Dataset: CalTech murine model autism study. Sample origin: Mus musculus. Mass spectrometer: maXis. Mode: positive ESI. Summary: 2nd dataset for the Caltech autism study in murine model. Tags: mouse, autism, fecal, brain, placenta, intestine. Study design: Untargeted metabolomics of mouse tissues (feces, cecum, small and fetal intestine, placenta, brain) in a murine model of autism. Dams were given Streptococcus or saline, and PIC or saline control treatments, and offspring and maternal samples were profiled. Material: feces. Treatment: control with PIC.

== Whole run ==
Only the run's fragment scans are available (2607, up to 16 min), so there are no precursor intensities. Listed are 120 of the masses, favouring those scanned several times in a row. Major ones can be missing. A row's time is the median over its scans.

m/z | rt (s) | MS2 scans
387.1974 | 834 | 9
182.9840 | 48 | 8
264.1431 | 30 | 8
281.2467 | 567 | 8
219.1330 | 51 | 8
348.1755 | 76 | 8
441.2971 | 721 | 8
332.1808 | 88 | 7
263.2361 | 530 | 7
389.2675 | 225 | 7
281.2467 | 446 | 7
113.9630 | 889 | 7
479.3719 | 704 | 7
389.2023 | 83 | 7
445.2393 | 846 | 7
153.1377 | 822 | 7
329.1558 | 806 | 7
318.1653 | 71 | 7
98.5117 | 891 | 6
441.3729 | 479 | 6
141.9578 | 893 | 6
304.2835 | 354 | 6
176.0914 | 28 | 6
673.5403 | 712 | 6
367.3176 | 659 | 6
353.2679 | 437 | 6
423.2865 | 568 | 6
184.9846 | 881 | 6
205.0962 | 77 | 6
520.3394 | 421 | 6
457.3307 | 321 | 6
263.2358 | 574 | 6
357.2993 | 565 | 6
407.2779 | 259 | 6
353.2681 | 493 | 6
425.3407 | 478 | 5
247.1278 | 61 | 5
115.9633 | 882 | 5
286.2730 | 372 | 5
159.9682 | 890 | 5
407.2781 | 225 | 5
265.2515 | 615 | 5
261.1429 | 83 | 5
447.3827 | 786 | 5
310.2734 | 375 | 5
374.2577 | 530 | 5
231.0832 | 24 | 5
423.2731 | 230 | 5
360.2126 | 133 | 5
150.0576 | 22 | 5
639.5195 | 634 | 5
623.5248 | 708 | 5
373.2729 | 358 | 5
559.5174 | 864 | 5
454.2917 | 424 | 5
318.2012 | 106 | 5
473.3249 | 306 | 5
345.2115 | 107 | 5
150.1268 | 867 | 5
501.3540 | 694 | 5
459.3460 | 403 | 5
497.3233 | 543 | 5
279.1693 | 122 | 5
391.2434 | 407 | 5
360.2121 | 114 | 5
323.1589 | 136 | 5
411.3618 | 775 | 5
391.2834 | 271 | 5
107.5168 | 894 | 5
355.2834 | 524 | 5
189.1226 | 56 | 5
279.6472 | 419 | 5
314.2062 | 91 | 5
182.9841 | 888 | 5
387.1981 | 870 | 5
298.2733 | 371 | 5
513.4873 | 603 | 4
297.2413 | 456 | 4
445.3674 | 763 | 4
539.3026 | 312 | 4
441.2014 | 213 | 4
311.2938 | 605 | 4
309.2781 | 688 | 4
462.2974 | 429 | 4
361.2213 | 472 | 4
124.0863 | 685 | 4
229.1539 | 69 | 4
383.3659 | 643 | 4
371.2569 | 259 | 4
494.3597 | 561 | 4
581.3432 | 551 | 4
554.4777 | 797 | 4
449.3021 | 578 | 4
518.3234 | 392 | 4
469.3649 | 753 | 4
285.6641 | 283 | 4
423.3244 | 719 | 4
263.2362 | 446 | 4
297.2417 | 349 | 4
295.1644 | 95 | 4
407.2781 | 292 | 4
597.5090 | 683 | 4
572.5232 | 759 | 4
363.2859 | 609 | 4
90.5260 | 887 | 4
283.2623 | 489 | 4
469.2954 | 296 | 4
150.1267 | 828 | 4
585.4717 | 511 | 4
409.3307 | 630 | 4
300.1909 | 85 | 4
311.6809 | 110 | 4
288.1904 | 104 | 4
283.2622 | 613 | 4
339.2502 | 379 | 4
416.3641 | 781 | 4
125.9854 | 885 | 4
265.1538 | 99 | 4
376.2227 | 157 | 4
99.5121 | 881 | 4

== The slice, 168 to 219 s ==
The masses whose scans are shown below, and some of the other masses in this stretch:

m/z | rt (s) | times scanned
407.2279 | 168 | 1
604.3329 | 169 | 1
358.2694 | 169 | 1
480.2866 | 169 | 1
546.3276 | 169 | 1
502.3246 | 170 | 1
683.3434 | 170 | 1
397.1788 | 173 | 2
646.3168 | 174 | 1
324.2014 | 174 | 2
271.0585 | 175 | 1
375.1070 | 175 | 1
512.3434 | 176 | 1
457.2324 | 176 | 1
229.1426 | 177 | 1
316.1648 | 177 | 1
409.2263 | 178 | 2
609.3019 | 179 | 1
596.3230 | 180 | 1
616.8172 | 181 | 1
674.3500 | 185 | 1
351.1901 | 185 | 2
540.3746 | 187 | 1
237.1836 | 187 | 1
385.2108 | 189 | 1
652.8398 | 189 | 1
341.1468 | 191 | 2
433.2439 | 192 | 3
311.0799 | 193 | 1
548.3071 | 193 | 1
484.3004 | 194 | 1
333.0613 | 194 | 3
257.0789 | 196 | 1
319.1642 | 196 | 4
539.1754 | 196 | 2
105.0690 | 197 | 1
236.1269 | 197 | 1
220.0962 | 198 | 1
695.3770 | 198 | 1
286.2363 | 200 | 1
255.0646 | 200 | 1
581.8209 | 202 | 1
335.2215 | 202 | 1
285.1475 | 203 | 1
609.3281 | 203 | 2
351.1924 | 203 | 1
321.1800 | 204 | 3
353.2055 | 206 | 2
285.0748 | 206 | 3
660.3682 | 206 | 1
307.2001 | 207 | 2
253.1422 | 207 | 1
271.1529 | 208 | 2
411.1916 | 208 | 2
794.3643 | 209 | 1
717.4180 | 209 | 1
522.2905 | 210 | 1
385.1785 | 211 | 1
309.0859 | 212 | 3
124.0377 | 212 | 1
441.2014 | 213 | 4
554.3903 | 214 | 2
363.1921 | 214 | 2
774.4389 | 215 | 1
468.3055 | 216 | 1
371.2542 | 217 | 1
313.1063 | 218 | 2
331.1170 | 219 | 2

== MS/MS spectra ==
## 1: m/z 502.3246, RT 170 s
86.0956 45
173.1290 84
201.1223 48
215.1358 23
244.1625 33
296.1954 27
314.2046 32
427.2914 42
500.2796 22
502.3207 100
Losses from the precursor: C2H5NO2 to 427.2914. Small ions: 86.0956 C5H12N+. Commonly read as 86.0956 (leucine or isoleucine immonium), though other structures fit.

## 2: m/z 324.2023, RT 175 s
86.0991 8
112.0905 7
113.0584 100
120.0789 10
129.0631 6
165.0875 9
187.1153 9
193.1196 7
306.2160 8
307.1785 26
Unassigned.

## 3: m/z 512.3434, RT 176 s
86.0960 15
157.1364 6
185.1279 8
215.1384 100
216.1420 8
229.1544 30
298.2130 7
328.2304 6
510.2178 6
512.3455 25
Tentative composition C25H46N5O6+. This spectrum alone may not be enough to confirm it.
Peak assignments: 86.0960 C5H12N+ | 185.1279 C9H17N2O2+ | 215.1384 C10H19N2O3+ | 229.1544 C11H21N2O3+ | 512.3455 C25H46N5O6+ (precursor)

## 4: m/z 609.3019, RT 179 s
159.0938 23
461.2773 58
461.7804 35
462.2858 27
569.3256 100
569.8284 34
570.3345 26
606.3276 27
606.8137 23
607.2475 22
Not annotated.

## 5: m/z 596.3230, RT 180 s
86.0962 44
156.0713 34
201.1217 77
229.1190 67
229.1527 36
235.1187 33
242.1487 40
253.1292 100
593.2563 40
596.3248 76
Small ions: 86.0962 C5H12N+. Commonly read as 86.0962 (leucine or isoleucine immonium), though other structures fit.

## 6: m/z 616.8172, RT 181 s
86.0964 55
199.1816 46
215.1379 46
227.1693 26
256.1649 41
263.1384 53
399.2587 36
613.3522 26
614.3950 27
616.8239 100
Small ions: 86.0964 C5H12N+. Commonly read as 86.0964 (leucine or isoleucine immonium), though other structures fit.

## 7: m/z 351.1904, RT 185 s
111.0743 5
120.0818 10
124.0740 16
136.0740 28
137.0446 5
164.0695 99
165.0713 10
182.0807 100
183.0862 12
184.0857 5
C18H27N2O5+; most likely C18H26N2O5 as [M+H]+. No structure assigned. This scan alone may not settle the call.
Peak assignments: 136.0740 C8H10NO+ | 137.0446 C4H9O5+ | 164.0695 C9H10NO2+ | 182.0807 C9H12NO3+

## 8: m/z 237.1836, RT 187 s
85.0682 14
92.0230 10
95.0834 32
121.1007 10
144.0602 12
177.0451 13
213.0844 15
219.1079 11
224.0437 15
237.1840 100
Tentative composition C15H25O2+. Some main peaks are unassigned, so the spectrum may be mixed.

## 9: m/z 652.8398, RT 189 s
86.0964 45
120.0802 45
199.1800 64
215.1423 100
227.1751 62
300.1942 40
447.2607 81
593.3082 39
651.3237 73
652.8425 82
Small ions: 120.0802 C8H10N+, 86.0964 C5H12N+. Commonly read as 120.0802 (phenylalanine immonium), 86.0964 (leucine or isoleucine immonium), though other structures fit.

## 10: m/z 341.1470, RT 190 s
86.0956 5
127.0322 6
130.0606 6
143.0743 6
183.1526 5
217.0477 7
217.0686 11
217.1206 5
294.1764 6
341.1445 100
Tentative composition C17H22N2NaO4+. Another ion of the same compound would help confirm this.

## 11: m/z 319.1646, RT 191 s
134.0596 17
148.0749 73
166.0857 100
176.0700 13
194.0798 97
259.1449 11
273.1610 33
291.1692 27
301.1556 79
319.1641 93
C17H23N2O4+; most likely C17H22N2O4 as [M+H]+. No structure assigned.
Peak assignments: 134.0596 C8H8NO+ | 148.0749 C9H10NO+ | 166.0857 C9H12NO2+ | 176.0700 C10H10NO2+ | 194.0798 C10H12NO3+ | 291.1692 C16H23N2O3+ (loss of CO) | 319.1641 C17H23N2O4+ (precursor)

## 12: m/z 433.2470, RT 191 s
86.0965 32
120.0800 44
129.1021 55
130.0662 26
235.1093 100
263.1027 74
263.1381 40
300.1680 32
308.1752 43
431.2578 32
Small ions: 129.1021 C6H13N2O+, 120.0800 C8H10N+, 86.0965 C5H12N+. Commonly read as 120.0800 (phenylalanine immonium), 86.0965 (leucine or isoleucine immonium), though other structures fit.

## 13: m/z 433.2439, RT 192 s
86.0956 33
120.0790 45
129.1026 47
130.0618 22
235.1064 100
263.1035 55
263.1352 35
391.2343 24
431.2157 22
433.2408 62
Losses from the precursor: C2H2O to 391.2343. Small ions: 86.0956 C5H12N+. Commonly read as 86.0956 (leucine or isoleucine immonium), though other structures fit.

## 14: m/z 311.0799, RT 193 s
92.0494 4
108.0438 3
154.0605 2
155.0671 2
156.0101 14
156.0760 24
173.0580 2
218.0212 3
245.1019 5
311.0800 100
[M+H]+ of C12H14N4O4S, probably Sulfadimethoxine, COc1cc(NS(=O)(=O)c2ccc(N)cc2)nc(OC)n1. Class: Benzene and substituted derivatives.
Chance of each structure for C12H14N4O4S [M+H]+: Sulfadimethoxine, COc1cc(NS(=O)(=O)c2ccc(N)cc2)nc(OC)n1: 0.79 | sulphamoprine, COc1cc(OC)nc(NS(=O)(=O)c2ccc(N)cc2)n1: 0.09 | Sulfadoxine, COc1ncnc(NS(=O)(=O)c2ccc(N)cc2)c1OC: 0.05 | none of these: 0.07
Peak assignments: 92.0494 C6H6N+ | 108.0438 C6H6NO+ | 154.0605 C6H8N3O2+ | 156.0101 C6H6NO2S+ | 156.0760 C6H10N3O2+ | 218.0212 C6H8N3O4S+ (loss of C6H7N) | 245.1019 C12H13N4O2+ (loss of H2O2S) | 311.0800 C12H15N4O4S+ (precursor)

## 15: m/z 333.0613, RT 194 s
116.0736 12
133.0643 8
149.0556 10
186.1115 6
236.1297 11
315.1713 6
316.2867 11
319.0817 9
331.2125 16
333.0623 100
Elutes with scan 14, and together they fit one molecule, C12H14N4O4S, as [M+H]+ there and [M+Na]+ here. The ion is then C12H14N4NaO4S+.

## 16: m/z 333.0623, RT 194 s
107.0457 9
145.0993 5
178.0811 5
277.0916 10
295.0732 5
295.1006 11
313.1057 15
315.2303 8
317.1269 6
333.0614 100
Comes out with scan 14, and the two masses fit one molecule, C12H14N4O4S, as [M+H]+ there and [M+Na]+ here. The ion is then C12H14N4NaO4S+.

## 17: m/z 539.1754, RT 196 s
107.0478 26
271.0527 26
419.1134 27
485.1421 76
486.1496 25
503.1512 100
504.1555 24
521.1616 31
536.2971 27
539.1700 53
Formula candidates: C26H27N4O9+, score 0.22. Losses from the precursor: 3 H2O to 485.1421.

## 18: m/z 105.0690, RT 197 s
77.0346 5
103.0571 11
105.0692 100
Tentative composition C8H9+. May be an in-source fragment.

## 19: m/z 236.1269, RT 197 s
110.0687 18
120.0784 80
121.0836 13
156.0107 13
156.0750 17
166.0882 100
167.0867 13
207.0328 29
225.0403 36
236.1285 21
Tentative composition C13H18NO3+. Some main peaks are unassigned, so the spectrum may be mixed.

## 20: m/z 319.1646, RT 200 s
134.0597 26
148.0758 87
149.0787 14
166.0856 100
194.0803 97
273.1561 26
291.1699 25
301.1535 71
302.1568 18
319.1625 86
C17H23N2O4+; most likely C17H22N2O4 as [M+H]+. No structure assigned.
Peak assignments: 134.0597 C8H8NO+ | 148.0758 C9H10NO+ | 166.0856 C9H12NO2+ | 194.0803 C10H12NO3+ | 291.1699 C16H23N2O3+ (loss of CO) | 301.1535 C17H21N2O3+ (loss of H2O) | 319.1625 C17H23N2O4+ (precursor)

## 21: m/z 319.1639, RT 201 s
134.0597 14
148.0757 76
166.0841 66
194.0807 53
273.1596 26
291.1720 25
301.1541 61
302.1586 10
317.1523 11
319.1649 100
C17H23N2O4+; most likely C17H22N2O4 as [M+H]+. No structure assigned. This scan alone may not settle the call.
Chance of each structure for C17H22N2O4 [M+H]+: CCc1c(Cc2[nH]c(C(=O)O)c(C)c2CC)[nH]c(C(=O)O)c1C: 0.10 | none of these: 0.90
Peak assignments: 134.0597 C8H8NO+ | 148.0757 C9H10NO+ | 194.0807 C10H12NO3+ | 273.1596 C16H21N2O2+ (loss of CH2O2) | 301.1541 C17H21N2O3+ (loss of H2O) | 319.1649 C17H23N2O4+ (precursor)

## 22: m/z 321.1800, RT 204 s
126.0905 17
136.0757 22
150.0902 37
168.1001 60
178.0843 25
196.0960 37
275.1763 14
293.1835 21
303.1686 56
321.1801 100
C17H25N2O4+; most likely C17H24N2O4 as [M+H]+. No structure assigned.
Peak assignments: 126.0905 C7H12NO+ | 136.0757 C8H10NO+ | 150.0902 C9H12NO+ | 196.0960 C10H14NO3+ | 293.1835 C16H25N2O3+ (loss of CO) | 303.1686 C17H23N2O3+ (loss of H2O) | 321.1801 C17H25N2O4+ (precursor)

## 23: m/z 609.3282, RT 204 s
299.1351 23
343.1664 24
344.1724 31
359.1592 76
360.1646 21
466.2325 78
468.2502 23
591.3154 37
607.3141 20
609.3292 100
Formula candidates: C36H46N2NaO5+, score 0.15. Losses from the precursor: H2O to 591.3154.

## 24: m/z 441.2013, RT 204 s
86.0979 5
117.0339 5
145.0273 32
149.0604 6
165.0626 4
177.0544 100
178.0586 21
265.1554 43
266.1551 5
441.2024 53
[M+H]+ of C24H28N2O6, probably Diferuloyl putrescine, COc1cc(C=CC(=O)NCCCCNC(=O)C=Cc2ccc(O)c(OC)c2)ccc1O. Class: Cinnamic acids and derivatives. This scan alone may not settle the call.
Chance of each structure for C24H28N2O6 [M+H]+: Diferuloyl putrescine, COc1cc(C=CC(=O)NCCCCNC(=O)C=Cc2ccc(O)c(OC)c2)ccc1O: 0.78 | none of these: 0.22
Peak assignments: 117.0339 C8H5O+ | 145.0273 C9H5O2+ | 177.0544 C10H9O3+ feruloyl acylium | 441.2024 C24H29N2O6+ (precursor)

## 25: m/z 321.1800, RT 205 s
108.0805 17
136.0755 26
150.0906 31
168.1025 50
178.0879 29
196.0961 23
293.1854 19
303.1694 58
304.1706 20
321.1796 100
C17H25N2O4+; most likely C17H24N2O4 as [M+H]+. No structure assigned. This scan alone may not settle the call.
Peak assignments: 108.0805 C7H10N+ | 136.0755 C8H10NO+ | 150.0906 C9H12NO+ | 196.0961 C10H14NO3+ | 293.1854 C16H25N2O3+ (loss of CO) | 303.1694 C17H23N2O3+ (loss of H2O) | 321.1796 C17H25N2O4+ (precursor)

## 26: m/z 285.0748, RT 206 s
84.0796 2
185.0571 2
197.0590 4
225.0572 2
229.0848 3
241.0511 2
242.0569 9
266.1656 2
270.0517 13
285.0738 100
Small ions: 84.0796 C5H10N+. Commonly read as 84.0796 (lysine or pipecolate immonium), though other structures fit.

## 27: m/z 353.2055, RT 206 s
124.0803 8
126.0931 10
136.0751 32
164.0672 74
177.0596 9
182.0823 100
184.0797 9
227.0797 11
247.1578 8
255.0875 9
Tentative composition C18H29N2O5+.
Chance of each structure for C18H28N2O5 [M+H]+: CC(C)(C)OC(=O)NC(C=CC(=O)OC1CCC1)CC1CCNC1=O: 0.14 | none of these: 0.86
Peak assignments: 136.0751 C8H10NO+ | 182.0823 C12H10N2+•

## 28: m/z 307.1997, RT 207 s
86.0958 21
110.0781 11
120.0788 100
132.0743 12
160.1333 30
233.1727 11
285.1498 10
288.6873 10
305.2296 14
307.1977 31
Tentative composition C17H27N2O3+. This scan alone may not settle the call.

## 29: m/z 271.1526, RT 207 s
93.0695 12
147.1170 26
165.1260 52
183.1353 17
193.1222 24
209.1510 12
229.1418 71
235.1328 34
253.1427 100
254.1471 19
C14H23O5+; most likely C14H22O5 as [M+H]+. No structure assigned.
Peak assignments: 93.0695 C7H9+ | 147.1170 C11H15+ | 165.1260 C11H17O+ | 193.1222 C12H17O2+ (loss of C2H6O3) | 229.1418 C12H21O4+ (loss of C2H2O) | 235.1328 C14H19O3+ (loss of 2 H2O) | 253.1427 C14H21O4+ (loss of H2O)

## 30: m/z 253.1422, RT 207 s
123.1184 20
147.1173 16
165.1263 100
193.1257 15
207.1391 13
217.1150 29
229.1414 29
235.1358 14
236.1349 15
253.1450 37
Appears at about the same time as scan 29, and the two masses fit one molecule, C14H22O5, as [M+H]+ there and [M+H-H2O]+ here. So this ion is probably C14H21O4+.

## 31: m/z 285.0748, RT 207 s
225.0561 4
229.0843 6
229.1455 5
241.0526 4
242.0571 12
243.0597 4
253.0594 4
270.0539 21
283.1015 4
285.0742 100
Ion formula C16H13O5+; adduct and structure open.

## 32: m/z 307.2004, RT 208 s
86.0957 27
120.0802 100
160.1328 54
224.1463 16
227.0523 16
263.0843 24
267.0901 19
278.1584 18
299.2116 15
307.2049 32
C17H27N2O3+; most likely C17H26N2O3 as [M+H]+. No structure assigned. Some main peaks are unassigned, so the spectrum may be mixed.

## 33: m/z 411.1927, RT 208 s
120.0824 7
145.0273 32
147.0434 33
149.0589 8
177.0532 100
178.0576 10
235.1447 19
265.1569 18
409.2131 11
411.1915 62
C23H27N2O5+; most likely C23H26N2O5 as [M+H]+. No structure assigned.
Chance of each structure for C23H26N2O5 [M+H]+: COc1cc(C=CC(=O)NCCCCNC(=O)C=Cc2ccc(O)cc2)ccc1O: 0.53 | Coumaroyl feruloylputrescine, COc1cc(C=CC(=O)N(CCCCN)C(=O)C=Cc2ccc(O)cc2)ccc1O: 0.04 | none of these: 0.43
Peak assignments: 145.0273 C9H5O2+ | 147.0434 C9H7O2+ | 149.0589 C9H9O2+ | 177.0532 C10H9O3+ | 265.1569 C19H21O+ | 411.1915 C23H27N2O5+ (precursor)

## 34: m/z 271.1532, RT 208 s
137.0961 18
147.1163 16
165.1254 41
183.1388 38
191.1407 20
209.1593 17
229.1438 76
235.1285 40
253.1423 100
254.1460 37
Tentative composition C14H23O5+. Another ion of the same compound would help confirm this.

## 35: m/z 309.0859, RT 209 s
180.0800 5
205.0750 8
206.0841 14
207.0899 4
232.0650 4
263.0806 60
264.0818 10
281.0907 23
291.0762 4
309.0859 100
[M+H]+ of C17H12N2O4, probably Flazin, O=C(O)c1cc2c([nH]c3ccccc32)c(-c2ccc(CO)o2)n1. Class: Harmala alkaloids.
Chance of each structure for C17H12N2O4 [M+H]+: Flazin, O=C(O)c1cc2c([nH]c3ccccc32)c(-c2ccc(CO)o2)n1: 0.79 | none of these: 0.21
Peak assignments: 180.0800 C13H10N+ | 205.0750 C14H9N2+ | 263.0806 C16H11N2O2+ (loss of CH2O2) | 281.0907 C16H13N2O3+ (loss of CO) | 291.0762 C17H11N2O3+ (loss of H2O) | 309.0859 C17H13N2O4+ (precursor)

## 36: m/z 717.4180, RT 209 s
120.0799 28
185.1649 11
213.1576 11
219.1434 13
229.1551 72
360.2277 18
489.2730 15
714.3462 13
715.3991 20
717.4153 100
Small ions: 120.0799 C8H10N+. Commonly read as 120.0799 (phenylalanine immonium), though other structures fit.

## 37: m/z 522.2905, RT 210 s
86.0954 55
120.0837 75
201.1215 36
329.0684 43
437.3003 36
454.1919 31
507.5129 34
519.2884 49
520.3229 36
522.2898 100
Small ions: 86.0954 C5H12N+. Commonly read as 86.0954 (leucine or isoleucine immonium), though other structures fit.

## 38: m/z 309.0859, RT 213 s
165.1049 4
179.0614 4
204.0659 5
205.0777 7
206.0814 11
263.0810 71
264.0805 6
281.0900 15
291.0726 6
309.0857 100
C17H13N2O4+; most likely C17H12N2O4 as [M+H]+. No structure assigned.
Chance of each structure for C17H12N2O4 [M+H]+: Flazin, O=C(O)c1cc2c([nH]c3ccccc32)c(-c2ccc(CO)o2)n1: 0.47 | none of these: 0.53
Peak assignments: 263.0810 C16H11N2O2+ (loss of CH2O2) | 281.0900 C16H13N2O3+ (loss of CO) | 309.0857 C17H13N2O4+ (precursor)

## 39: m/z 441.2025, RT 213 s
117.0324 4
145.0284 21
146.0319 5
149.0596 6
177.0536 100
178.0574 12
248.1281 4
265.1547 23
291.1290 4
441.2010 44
Level 3: C24H28N2O6 | [M+H]+ | Diferuloyl putrescine or isomer | COc1cc(C=CC(=O)NCCCCNC(=O)C=Cc2ccc(O)c(OC)c2)ccc1O.
Peak assignments: 117.0324 C8H5O+ | 145.0284 C9H5O2+ | 149.0596 C9H9O2+ | 177.0536 C10H9O3+ | 265.1547 C14H21N2O3+ | 441.2010 C24H29N2O6+ (precursor)

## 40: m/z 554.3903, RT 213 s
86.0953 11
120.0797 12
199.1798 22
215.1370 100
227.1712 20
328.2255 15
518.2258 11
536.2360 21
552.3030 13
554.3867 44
Tentative composition C28H52N5O6+.
Chance of each structure for C28H51N5O6 [M+H]+: CCC(C)C(NC(=O)C(N)CC(C)C)C(=O)NC(C(=O)N1CCCC1C(=O)NC(C(=O)O)C(C)C)C(C)CC (in silico): 0.08 | CCC(C)C(NC(=O)C(CC(C)C)NC(=O)C(N)CC(C)C)C(=O)N1CCCC1C(=O)NC(C(=O)O)C(C)C (in silico): 0.05 | none of these: 0.87
Peak assignments: 86.0953 C5H12N+ | 120.0797 C8H10N+ | 199.1798 C11H23N2O+ | 215.1370 C10H19N2O3+ | 554.3867 C28H52N5O6+ (precursor)

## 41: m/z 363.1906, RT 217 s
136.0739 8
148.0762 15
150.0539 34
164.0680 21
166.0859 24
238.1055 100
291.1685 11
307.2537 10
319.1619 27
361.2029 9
Tentative composition C19H27N2O5+.
Peak assignments: 150.0539 C8H8NO2+ | 166.0859 C9H12NO2+ | 238.1055 C12H16NO4+ | 291.1685 C16H23N2O3+ (loss of C3H4O2)

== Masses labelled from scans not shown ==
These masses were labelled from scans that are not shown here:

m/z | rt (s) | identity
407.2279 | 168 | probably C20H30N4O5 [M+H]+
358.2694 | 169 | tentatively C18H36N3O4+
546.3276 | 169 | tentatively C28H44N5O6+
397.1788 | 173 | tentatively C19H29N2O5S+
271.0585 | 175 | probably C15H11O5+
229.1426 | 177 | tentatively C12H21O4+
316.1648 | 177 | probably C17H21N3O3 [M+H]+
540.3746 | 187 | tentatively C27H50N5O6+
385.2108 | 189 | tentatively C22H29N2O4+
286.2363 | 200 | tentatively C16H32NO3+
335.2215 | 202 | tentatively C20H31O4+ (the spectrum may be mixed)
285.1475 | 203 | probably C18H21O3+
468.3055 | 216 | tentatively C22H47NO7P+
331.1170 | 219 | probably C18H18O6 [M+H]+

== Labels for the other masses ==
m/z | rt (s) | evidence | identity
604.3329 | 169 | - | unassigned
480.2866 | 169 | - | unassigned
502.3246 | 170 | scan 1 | unassigned
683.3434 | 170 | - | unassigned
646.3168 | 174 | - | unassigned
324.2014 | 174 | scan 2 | unassigned
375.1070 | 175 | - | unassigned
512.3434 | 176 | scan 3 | tentatively C25H46N5O6+
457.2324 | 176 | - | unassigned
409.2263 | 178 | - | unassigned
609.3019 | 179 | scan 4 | unassigned
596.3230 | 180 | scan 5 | unassigned
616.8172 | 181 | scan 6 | unassigned
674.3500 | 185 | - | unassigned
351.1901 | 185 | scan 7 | probably C18H26N2O5 [M+H]+
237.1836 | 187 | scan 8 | tentatively C15H25O2+ (the spectrum may be mixed)
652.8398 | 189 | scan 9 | unassigned
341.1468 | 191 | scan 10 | tentatively C17H22N2NaO4+
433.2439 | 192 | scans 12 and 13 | unassigned
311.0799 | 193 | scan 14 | likely Sulfadimethoxine, C12H14N4O4S [M+H]+, often an added standard
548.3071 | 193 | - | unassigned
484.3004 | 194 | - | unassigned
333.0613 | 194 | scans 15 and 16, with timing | probably [M+Na]+ of the molecule that gives 311.0799 (likely Sulfadimethoxine), often an added standard
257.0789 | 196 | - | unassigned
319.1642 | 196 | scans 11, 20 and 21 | probably C17H22N2O4 [M+H]+
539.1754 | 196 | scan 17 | unassigned
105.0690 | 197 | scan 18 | tentatively C8H9+
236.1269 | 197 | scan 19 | tentatively C13H18NO3+ (the spectrum may be mixed)
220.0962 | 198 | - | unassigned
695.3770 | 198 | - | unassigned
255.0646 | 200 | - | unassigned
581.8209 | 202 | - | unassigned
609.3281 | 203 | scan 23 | unassigned
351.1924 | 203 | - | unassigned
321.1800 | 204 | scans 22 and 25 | probably C17H24N2O4 [M+H]+
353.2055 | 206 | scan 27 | tentatively C18H29N2O5+
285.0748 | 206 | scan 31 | probably C16H13O5+
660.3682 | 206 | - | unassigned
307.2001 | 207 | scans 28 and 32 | probably C17H26N2O3 [M+H]+ (the spectrum may be mixed)
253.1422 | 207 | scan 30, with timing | probably [M+H-H2O]+ of the molecule that gives 271.1529 (C14H22O5)
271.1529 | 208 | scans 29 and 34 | probably C14H22O5 [M+H]+
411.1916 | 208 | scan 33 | probably C23H26N2O5 [M+H]+
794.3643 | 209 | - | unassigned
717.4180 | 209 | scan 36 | unassigned
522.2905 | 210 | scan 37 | unassigned
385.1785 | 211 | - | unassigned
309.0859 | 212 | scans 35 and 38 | likely Flazin, C17H12N2O4 [M+H]+
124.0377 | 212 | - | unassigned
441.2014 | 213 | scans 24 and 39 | likely Diferuloyl putrescine, C24H28N2O6 [M+H]+
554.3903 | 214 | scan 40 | tentatively C28H52N5O6+
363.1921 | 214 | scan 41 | tentatively C19H27N2O5+
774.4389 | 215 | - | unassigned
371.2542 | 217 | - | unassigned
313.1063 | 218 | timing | probably [M+H-H2O]+ of the molecule that gives 331.1170 (C18H18O6)

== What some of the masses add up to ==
- At 193 s, 2 masses probably come from one molecule, likely Sulfadimethoxine (C12H14N4O4S), often an added standard: 311.0799 [M+H]+ and 333.0613 [M+Na]+.
- At 208 s, 2 masses probably come from one molecule, C14H22O5: 271.1529 [M+H]+ and 253.1422 [M+H-H2O]+.
- At 219 s, 2 masses probably come from one molecule, C18H18O6: 331.1170 [M+H]+ and 313.1063 [M+H-H2O]+.